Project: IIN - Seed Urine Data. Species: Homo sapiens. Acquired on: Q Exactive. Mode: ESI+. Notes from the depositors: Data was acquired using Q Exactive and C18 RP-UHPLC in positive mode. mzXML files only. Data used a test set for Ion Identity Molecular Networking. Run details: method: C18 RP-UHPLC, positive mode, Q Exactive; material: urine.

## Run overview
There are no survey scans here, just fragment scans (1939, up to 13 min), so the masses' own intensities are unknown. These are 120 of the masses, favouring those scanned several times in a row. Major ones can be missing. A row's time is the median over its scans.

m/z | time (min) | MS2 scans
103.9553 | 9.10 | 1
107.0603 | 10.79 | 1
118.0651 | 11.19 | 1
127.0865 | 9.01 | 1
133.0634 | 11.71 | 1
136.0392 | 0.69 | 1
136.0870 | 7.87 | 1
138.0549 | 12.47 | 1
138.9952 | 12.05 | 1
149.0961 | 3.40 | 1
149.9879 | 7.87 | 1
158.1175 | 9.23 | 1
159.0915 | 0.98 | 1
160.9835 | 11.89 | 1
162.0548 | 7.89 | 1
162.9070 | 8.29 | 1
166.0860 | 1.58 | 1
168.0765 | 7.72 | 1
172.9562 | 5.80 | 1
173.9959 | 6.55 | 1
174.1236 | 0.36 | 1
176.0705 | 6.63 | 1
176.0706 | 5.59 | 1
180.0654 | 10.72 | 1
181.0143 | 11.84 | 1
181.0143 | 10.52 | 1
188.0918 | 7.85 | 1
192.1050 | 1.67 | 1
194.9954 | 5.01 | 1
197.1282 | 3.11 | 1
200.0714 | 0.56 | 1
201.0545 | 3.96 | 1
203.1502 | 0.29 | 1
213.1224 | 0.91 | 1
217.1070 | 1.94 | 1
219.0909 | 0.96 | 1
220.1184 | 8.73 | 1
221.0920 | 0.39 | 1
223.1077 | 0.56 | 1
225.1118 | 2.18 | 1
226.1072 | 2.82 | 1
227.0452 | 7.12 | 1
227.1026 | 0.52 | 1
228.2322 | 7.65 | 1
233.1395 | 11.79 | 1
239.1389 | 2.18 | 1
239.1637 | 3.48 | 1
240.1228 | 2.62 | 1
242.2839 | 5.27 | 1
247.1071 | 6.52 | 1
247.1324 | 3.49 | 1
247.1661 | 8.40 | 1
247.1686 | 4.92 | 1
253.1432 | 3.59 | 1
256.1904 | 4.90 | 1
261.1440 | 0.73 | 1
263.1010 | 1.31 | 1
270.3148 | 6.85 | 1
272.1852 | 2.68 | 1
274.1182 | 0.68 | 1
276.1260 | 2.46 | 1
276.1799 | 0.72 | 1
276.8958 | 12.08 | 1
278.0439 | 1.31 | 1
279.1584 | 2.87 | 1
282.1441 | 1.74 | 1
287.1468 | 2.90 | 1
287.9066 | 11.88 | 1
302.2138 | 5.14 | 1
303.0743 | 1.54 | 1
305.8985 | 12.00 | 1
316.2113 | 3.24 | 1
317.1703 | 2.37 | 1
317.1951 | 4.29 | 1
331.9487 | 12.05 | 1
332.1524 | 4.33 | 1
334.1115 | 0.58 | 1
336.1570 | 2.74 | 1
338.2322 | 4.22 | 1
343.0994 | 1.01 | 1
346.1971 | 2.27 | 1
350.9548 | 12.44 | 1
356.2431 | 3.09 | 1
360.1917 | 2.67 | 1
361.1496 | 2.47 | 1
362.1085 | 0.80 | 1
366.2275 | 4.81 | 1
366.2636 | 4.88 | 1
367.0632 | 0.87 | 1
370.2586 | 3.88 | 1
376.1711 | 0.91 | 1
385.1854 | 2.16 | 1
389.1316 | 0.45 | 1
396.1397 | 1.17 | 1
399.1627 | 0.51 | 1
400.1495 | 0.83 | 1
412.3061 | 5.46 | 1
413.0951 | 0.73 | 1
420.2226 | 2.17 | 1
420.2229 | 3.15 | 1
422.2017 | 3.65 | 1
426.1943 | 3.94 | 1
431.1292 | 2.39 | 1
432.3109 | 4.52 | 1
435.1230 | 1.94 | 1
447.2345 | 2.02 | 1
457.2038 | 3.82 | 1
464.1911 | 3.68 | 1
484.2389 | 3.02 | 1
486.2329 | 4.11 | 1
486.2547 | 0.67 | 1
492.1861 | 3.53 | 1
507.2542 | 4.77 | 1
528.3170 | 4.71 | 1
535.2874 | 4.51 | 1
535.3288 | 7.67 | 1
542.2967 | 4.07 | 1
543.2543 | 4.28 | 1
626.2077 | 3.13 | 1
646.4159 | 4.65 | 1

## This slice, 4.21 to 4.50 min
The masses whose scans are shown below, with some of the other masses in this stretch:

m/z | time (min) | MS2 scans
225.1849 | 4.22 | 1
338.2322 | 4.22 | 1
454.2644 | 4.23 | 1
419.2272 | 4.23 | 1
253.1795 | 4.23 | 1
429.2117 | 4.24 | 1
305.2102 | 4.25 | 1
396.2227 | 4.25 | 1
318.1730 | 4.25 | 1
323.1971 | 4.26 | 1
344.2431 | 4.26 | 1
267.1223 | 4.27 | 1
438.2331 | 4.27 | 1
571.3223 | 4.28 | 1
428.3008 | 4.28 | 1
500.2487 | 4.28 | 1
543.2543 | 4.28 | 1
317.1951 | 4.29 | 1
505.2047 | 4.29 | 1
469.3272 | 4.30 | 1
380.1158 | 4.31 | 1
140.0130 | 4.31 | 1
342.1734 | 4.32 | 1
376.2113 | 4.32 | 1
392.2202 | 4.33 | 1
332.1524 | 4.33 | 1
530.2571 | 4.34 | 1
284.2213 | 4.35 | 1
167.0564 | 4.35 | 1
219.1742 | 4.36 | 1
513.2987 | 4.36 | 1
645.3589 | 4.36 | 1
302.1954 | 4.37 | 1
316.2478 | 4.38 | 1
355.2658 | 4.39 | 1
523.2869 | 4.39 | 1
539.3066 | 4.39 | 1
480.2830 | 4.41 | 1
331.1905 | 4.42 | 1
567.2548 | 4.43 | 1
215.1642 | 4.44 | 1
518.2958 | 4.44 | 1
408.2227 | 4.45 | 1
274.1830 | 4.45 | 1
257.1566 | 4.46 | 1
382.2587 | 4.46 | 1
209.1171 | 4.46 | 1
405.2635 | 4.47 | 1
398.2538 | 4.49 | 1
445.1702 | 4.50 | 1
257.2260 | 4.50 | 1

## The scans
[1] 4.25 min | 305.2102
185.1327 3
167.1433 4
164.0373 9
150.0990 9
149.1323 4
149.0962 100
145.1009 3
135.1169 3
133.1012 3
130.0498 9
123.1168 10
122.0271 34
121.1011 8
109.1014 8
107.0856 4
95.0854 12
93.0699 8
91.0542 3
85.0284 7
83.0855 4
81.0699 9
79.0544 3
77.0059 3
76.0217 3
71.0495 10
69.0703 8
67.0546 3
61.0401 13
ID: Small ions: 149.0962 C10H13O+, 123.1168 C9H15+, 121.1011 C9H13+, 109.1014 C8H13+, 95.0854 C7H11+, 93.0699 C7H9+, 85.0284 C4H5O2+, 81.0699 C6H9+, 71.0495 C4H7O+, 69.0703 C5H9+.

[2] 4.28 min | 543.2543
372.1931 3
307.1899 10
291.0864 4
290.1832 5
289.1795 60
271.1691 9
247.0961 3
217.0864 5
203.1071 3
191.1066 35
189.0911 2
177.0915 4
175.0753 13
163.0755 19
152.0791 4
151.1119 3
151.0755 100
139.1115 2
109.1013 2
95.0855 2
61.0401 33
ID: Ranked ion formulas (unconfirmed): C25H39N2O11+, score 0.29.

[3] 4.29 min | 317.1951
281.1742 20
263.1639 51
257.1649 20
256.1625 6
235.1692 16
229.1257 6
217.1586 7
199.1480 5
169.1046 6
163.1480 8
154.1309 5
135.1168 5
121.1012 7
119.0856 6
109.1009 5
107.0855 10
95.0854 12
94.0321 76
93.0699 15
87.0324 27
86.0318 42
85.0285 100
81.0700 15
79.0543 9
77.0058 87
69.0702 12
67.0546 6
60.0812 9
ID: Ion formula C16H29O6+; adduct and structure open. This scan alone may not settle the call.

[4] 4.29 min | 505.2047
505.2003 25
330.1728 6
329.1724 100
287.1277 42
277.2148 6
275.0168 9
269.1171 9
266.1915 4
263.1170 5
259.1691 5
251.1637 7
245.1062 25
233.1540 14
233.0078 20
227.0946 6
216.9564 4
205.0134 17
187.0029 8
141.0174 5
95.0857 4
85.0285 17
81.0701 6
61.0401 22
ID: Ion C24H34NaO10+, likely [M+Na]+ of C24H34O10; structure open. This scan alone may not settle the call. Confidence 0.74.
Annotated peaks:
- 505.2003 = precursor
- 329.1724 = C18H26NaO4+
- 287.1277 = C17H19O4+
- 275.0168 = C11H8NaO7+
- 269.1171 = C17H17O3+
- 259.1691 = C17H23O2+
- 251.1637 = C15H23O3+
- 233.1540 = C15H21O2+
- 141.0174 = C6H5O4+
- 95.0857 = C7H11+
- 85.0285 = C4H5O2+
- 81.0701 = C6H9+

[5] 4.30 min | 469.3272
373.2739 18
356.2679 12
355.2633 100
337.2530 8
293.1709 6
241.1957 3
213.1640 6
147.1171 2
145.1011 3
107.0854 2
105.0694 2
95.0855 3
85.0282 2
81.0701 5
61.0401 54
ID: Ion C25H45N2O6+, likely [M+NH4]+ of C25H41NO6; structure open. Confidence 0.83.
Annotated peaks:
- 373.2739 = C24H37O3+
- 355.2633 = C24H35O2+
- 337.2530 = C24H33O+
- 293.1709 = C12H25N2O6+
- 213.1640 = C16H21+
- 81.0701 = C6H9+
Structure candidates for C25H41NO6 [M+NH4]+, most likely first:
- CC(CCC(=O)O)C1CCC2C3C(O)CC4CC(OC(N)=O)CCC4(C)C3CC(O)C12C (in silico): 22%
- not listed: 78%

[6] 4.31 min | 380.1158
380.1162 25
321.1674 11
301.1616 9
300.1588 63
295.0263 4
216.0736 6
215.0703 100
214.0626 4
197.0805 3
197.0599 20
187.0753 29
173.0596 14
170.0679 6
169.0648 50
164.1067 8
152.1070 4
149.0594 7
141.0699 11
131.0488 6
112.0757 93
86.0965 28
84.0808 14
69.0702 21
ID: Ion C18H22NO6S+, likely [M+H]+ of C18H21NO6S; structure open. Confidence 0.72.
Annotated peaks:
- 380.1162 = precursor
- 300.1588 = C18H22NO3+ loss of SO3
- 295.0263 = C13H11O6S+ loss of C5H11N
- 215.0703 = C13H11O3+
- 197.0599 = C13H9O2+
- 187.0753 = C12H11O2+
- 173.0596 = C11H9O2+
- 169.0648 = C12H9O+
- 164.1067 = C10H14NO+
- 152.1070 = C9H14NO+
- 149.0594 = C9H9O2+
- 141.0699 = C11H9+
- 131.0488 = C9H7O+
- 112.0757 = C6H10NO+
- 86.0965 = C5H12N+
- 84.0808 = C5H10N+
- 69.0702 = C5H9+
Structure candidates for C18H21NO6S [M+H]+, most likely first:
- O=C(C=CC=CC=Cc1ccc(OS(=O)(=O)O)c(O)c1)N1CCCCC1 (in silico): 5%
- O=C(C=CC=CC=Cc1ccc(O)c(OS(=O)(=O)O)c1)N1CCCCC1 (in silico): 5%
- not listed: 90%

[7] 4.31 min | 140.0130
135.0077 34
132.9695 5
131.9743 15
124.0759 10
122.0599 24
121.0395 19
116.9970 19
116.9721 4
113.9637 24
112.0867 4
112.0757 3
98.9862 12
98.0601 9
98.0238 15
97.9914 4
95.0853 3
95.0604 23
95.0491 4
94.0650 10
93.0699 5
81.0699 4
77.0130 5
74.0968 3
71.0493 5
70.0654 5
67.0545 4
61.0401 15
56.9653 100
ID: No annotation.

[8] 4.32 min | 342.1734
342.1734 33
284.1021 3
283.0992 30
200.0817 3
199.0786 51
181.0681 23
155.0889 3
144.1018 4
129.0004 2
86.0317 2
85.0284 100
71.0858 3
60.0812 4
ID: Tentative composition C17H28NO4S+. This scan alone may not settle the call. Confidence 0.88.
Annotated peaks:
- 342.1734 = precursor
- 283.0992 = C14H19O4S+ loss of C3H9N
- 199.0786 = C10H15O2S+
- 181.0681 = C10H13OS+
- 85.0284 = C4H5O2+
- 60.0812 = C3H10N+

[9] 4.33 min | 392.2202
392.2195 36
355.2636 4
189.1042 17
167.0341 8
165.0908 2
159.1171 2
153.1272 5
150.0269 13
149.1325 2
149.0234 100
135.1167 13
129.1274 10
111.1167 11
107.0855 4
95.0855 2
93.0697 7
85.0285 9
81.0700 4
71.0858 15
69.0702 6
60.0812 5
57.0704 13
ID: Tentative composition C23H31NNaO3+. This scan alone may not settle the call. Confidence 0.69.
Annotated peaks:
- 392.2195 = precursor
- 153.1272 = C10H17O+
- 149.0234 = C8H5O3+
- 135.1167 = C10H15+
- 129.1274 = C8H17O+
- 111.1167 = C8H15+
- 93.0697 = C7H9+
- 85.0285 = C4H5O2+
- 71.0858 = C5H11+
- 69.0702 = C5H9+
- 60.0812 = C3H10N+
- 57.0704 = C4H9+
Structure candidates for C23H31NO3 [M+Na]+, most likely first:
- O=C(C=CC=CCCCCCCc1ccc2c(c1)OCO2)N1CCCCC1: 15%
- not listed: 85%

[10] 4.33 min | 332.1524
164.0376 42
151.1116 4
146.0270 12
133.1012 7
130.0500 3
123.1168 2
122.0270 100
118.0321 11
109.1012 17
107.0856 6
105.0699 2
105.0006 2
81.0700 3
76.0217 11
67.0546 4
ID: Ion C15H26NO5S+, likely [M+H]+ of C15H25NO5S; structure open. Confidence 0.90.
Annotated peaks:
- 164.0376 = C5H10NO3S+
- 146.0270 = C5H8NO2S+
- 133.1012 = C10H13+
- 122.0270 = C3H8NO2S+
- 118.0321 = C4H8NOS+
- 109.1012 = C8H13+
- 107.0856 = C8H11+
- 76.0217 = C2H6NS+
- 67.0546 = C5H7+

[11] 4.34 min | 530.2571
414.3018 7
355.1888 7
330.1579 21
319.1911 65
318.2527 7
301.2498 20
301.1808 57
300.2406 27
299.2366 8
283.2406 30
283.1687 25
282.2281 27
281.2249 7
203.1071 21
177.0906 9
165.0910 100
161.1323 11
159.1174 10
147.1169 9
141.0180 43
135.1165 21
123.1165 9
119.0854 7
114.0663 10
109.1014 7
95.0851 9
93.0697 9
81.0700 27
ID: Ion C25H40NO11+, likely [M+NH4]+ of C25H36O11; structure open. Confidence 0.94.
Annotated peaks:
- 355.1888 = C22H27O4+
- 319.1911 = C19H27O4+
- 301.1808 = C19H25O3+
- 299.2366 = C21H31O+
- 283.2406 = C21H31+
- 283.1687 = C19H23O2+
- 281.2249 = C21H29+
- 203.1071 = C13H15O2+
- 177.0906 = C11H13O2+
- 165.0910 = C10H13O2+
- 161.1323 = C12H17+
- 159.1174 = C12H15+
- 147.1169 = C11H15+
- 141.0180 = C6H5O4+
- 135.1165 = C10H15+
- 123.1165 = C9H15+
- 119.0854 = C9H11+
- 109.1014 = C8H13+
- 95.0851 = C7H11+
- 93.0697 = C7H9+
- 81.0700 = C6H9+

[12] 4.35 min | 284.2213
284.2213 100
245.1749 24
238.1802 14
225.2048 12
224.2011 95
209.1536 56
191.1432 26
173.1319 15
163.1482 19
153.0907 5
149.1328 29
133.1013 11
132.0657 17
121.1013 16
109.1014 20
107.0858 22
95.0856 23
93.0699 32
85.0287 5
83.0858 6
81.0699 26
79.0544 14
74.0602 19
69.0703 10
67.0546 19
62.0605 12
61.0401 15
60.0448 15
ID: Tentative composition C16H30NO3+. This ion alone may not settle the call. Confidence 0.72.
Annotated peaks:
- 284.2213 = precursor
- 238.1802 = C14H24NO2+ loss of C2H6O
- 224.2011 = C14H26NO+ loss of C2H4O2
- 209.1536 = C13H21O2+ loss of C3H9NO
- 191.1432 = C13H19O+
- 173.1319 = C13H17+
- 163.1482 = C12H19+
- 153.0907 = C9H13O2+
- 149.1328 = C11H17+
- 133.1013 = C10H13+
- 132.0657 = C5H10NO3+
- 121.1013 = C9H13+
- 109.1014 = C8H13+
- 107.0858 = C8H11+
- 95.0856 = C7H11+
- 93.0699 = C7H9+
- 85.0287 = C4H5O2+
- 83.0858 = C6H11+
- 81.0699 = C6H9+
- 79.0544 = C6H7+
- 74.0602 = C3H8NO+
- 69.0703 = C5H9+
- 67.0546 = C5H7+
- 62.0605 = C2H8NO+
- 60.0448 = C2H6NO+

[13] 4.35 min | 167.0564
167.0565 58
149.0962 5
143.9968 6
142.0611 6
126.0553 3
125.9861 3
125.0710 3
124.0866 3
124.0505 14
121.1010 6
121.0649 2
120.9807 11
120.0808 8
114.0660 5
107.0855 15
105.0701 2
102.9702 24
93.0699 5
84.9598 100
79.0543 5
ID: Tentative composition C6H7N4O2+. Much of the strong signal is not assigned to this ion.

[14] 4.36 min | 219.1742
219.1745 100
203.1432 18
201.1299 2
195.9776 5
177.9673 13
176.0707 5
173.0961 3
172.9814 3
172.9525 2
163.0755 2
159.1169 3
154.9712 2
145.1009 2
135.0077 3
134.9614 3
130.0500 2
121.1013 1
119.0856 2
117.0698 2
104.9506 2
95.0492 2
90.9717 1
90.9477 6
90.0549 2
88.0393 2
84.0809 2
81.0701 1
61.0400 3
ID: Tentative composition C15H23O+.

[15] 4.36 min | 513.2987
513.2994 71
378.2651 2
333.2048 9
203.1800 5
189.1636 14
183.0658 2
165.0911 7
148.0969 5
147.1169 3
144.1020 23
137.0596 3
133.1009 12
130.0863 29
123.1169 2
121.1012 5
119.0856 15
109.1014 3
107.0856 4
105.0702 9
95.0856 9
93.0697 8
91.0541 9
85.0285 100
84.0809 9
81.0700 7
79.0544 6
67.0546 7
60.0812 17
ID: Small ions: 144.1020 C7H14NO2+, 133.1009 C10H13+, 130.0863 C6H12NO2+, 121.1012 C9H13+, 119.0856 C9H11+, 105.0702 C8H9+, 95.0856 C7H11+, 93.0697 C7H9+, 91.0541 C7H7+, 85.0285 C4H5O2+, 84.0809 C5H10N+, 81.0700 C6H9+, 79.0544 C6H7+, 67.0546 C5H7+, 60.0812 C3H10N+. Commonly read as 85.0285 (the acylcarnitine marker), though other structures fit. Ranked ion formulas (unconfirmed): C26H45N2O6S+, score 0.45.

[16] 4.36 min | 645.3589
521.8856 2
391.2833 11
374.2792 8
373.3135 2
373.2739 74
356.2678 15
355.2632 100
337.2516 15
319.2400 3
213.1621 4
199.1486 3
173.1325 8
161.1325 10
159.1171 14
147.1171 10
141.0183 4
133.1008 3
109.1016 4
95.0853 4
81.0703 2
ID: Small ions: 173.1325 C13H17+, 161.1325 C12H17+, 159.1171 C12H15+, 147.1171 C11H15+. Ranked ion formulas (unconfirmed): C34H54NaO10+, score 0.17.

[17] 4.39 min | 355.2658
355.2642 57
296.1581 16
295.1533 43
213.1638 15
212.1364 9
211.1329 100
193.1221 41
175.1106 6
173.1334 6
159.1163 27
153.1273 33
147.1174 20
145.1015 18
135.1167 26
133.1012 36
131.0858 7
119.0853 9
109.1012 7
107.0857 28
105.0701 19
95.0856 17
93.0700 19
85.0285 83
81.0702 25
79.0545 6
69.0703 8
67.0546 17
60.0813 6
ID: Small ions: 147.1174 C11H15+, 145.1015 C11H13+, 135.1167 C10H15+, 133.1012 C10H13+, 131.0858 C10H11+, 119.0853 C9H11+, 109.1012 C8H13+, 107.0857 C8H11+, 105.0701 C8H9+, 95.0856 C7H11+, 93.0700 C7H9+, 85.0285 C4H5O2+, 81.0702 C6H9+, 79.0545 C6H7+, 69.0703 C5H9+, 67.0546 C5H7+, 60.0813 C3H10N+. Commonly read as 85.0285 (the acylcarnitine marker), though other structures fit.

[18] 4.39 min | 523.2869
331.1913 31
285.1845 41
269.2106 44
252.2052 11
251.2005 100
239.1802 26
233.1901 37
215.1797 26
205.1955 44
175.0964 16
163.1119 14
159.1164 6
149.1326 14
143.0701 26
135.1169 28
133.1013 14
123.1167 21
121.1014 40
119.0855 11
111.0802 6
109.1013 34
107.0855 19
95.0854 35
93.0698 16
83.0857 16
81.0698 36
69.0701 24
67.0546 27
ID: Ion C23H43N2O11+, likely [M+NH4]+ of C23H39NO11; structure open. This scan alone may not settle the call. Confidence 0.70.
Annotated peaks:
- 331.1913 = C20H27O4+
- 285.1845 = C19H25O2+
- 269.2106 = C16H29O3+
- 251.2005 = C16H27O2+
- 239.1802 = C18H23+
- 233.1901 = C16H25O+
- 215.1797 = C16H23+
- 205.1955 = C15H25+
- 175.0964 = C8H15O4+
- 163.1119 = C11H15O+
- 159.1164 = C12H15+
- 149.1326 = C11H17+
- 143.0701 = C7H11O3+
- 135.1169 = C10H15+
- 133.1013 = C10H13+
- 123.1167 = C9H15+
- 121.1014 = C9H13+
- 119.0855 = C9H11+
- 111.0802 = C7H11O+
- 109.1013 = C8H13+
- 107.0855 = C8H11+
- 95.0854 = C7H11+
- 93.0698 = C7H9+
- 83.0857 = C6H11+
- 81.0698 = C6H9+
- 69.0701 = C5H9+
- 67.0546 = C5H7+

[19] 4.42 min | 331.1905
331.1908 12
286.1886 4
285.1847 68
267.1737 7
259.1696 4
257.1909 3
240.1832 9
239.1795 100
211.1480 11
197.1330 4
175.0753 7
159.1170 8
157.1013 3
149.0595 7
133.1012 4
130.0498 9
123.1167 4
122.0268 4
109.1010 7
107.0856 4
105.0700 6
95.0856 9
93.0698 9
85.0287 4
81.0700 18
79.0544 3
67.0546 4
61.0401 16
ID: Ion formula C20H27O4+; adduct and structure open. Confidence 1.00.
Annotated peaks:
- 331.1908 = precursor
- 285.1847 = C19H25O2+ loss of CH2O2
- 267.1737 = C19H23O+ loss of CH2O2 + H2O
- 239.1795 = C18H23+ loss of C2H4O4
- 211.1480 = C16H19+
- 175.0753 = C11H11O2+
- 159.1170 = C12H15+
- 149.0595 = C9H9O2+
- 133.1012 = C10H13+
- 109.1010 = C8H13+
- 105.0700 = C8H9+
- 95.0856 = C7H11+
- 93.0698 = C7H9+
- 85.0287 = C4H5O2+
- 81.0700 = C6H9+

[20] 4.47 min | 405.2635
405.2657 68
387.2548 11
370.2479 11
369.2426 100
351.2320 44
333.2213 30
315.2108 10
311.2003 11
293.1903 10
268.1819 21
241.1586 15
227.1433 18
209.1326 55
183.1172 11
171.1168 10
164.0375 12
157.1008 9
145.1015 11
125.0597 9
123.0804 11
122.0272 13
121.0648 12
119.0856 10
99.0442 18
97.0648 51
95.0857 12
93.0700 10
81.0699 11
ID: Ion formula C24H37O5+; adduct and structure open. Confidence 1.00.
Annotated peaks:
- 405.2657 = precursor
- 387.2548 = C24H35O4+ loss of H2O
- 369.2426 = C24H33O3+ loss of 2 H2O
- 351.2320 = C24H31O2+ loss of 3 H2O
- 333.2213 = C24H29O+
- 315.2108 = C24H27+
- 311.2003 = C21H27O2+
- 293.1903 = C21H25O+
- 268.1819 = C19H24O+•
- 241.1586 = C17H21O+
- 227.1433 = C16H19O+
- 209.1326 = C16H17+
- 183.1172 = C14H15+
- 171.1168 = C13H15+
- 157.1008 = C12H13+
- 145.1015 = C11H13+
- 125.0597 = C7H9O2+
- 123.0804 = C8H11O+
- 121.0648 = C8H9O+
- 119.0856 = C9H11+
- 99.0442 = C5H7O2+
- 97.0648 = C6H9O+
- 95.0857 = C7H11+
- 93.0700 = C7H9+
- 81.0699 = C6H9+

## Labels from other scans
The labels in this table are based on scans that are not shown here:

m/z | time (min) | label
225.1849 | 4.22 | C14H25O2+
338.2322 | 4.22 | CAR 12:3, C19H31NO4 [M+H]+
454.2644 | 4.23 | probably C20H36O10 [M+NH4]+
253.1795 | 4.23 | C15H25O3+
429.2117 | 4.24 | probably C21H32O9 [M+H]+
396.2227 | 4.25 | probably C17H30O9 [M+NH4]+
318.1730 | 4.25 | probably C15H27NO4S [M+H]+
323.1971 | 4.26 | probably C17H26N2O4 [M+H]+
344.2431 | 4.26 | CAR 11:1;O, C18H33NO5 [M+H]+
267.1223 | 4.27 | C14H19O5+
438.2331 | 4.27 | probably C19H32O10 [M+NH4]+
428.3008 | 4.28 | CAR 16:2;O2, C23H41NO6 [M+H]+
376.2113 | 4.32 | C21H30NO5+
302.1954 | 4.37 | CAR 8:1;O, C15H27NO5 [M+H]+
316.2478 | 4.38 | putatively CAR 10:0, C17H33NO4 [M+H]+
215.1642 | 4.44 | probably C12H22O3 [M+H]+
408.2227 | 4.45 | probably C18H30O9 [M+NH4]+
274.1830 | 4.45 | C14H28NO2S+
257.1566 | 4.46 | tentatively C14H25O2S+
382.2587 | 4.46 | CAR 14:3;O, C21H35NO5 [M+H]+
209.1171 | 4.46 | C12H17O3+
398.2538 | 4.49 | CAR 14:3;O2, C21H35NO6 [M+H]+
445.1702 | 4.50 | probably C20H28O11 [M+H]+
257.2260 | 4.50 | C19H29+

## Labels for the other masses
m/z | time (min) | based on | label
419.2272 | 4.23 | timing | probably [M+H-H2O]+ of the molecule that gives 454.2644 (C20H36O10)
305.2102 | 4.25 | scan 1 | unlabelled
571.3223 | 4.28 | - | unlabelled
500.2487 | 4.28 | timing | probably [M+NH4]+ of the molecule that gives 505.2047 (C24H34O10)
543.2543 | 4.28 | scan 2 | unlabelled
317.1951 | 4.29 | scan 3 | probably C16H29O6+
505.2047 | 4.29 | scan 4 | probably C24H34O10 [M+Na]+
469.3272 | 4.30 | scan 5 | probably C25H41NO6 [M+NH4]+
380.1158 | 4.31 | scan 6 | probably C18H21NO6S [M+H]+
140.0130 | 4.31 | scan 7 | unlabelled
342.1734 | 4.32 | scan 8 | tentatively C17H28NO4S+
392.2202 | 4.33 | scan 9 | tentatively C23H31NNaO3+
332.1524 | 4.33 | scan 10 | probably C15H25NO5S [M+H]+
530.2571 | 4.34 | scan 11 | probably C25H36O11 [M+NH4]+
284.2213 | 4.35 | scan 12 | tentatively C16H30NO3+
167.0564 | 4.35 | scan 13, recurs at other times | tentatively C6H7N4O2+ (the spectrum may be mixed) (perhaps background, or a peak's tail)
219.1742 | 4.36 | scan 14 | tentatively C15H23O+
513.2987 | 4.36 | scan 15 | unlabelled
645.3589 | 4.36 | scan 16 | unlabelled
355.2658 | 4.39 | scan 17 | unlabelled
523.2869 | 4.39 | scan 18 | probably C23H39NO11 [M+NH4]+
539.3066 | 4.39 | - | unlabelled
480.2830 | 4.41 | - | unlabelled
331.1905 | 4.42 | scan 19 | C20H27O4+
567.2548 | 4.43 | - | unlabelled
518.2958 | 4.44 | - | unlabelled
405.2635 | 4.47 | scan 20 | C24H37O5+

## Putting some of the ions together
- At 4.23 min, 2 masses probably come from one molecule, C20H36O10: 454.2644 [M+NH4]+ and 419.2272 [M+H-H2O]+.
- At 4.29 min, 2 masses probably come from one molecule, C24H34O10: 505.2047 [M+Na]+ and 500.2487 [M+NH4]+.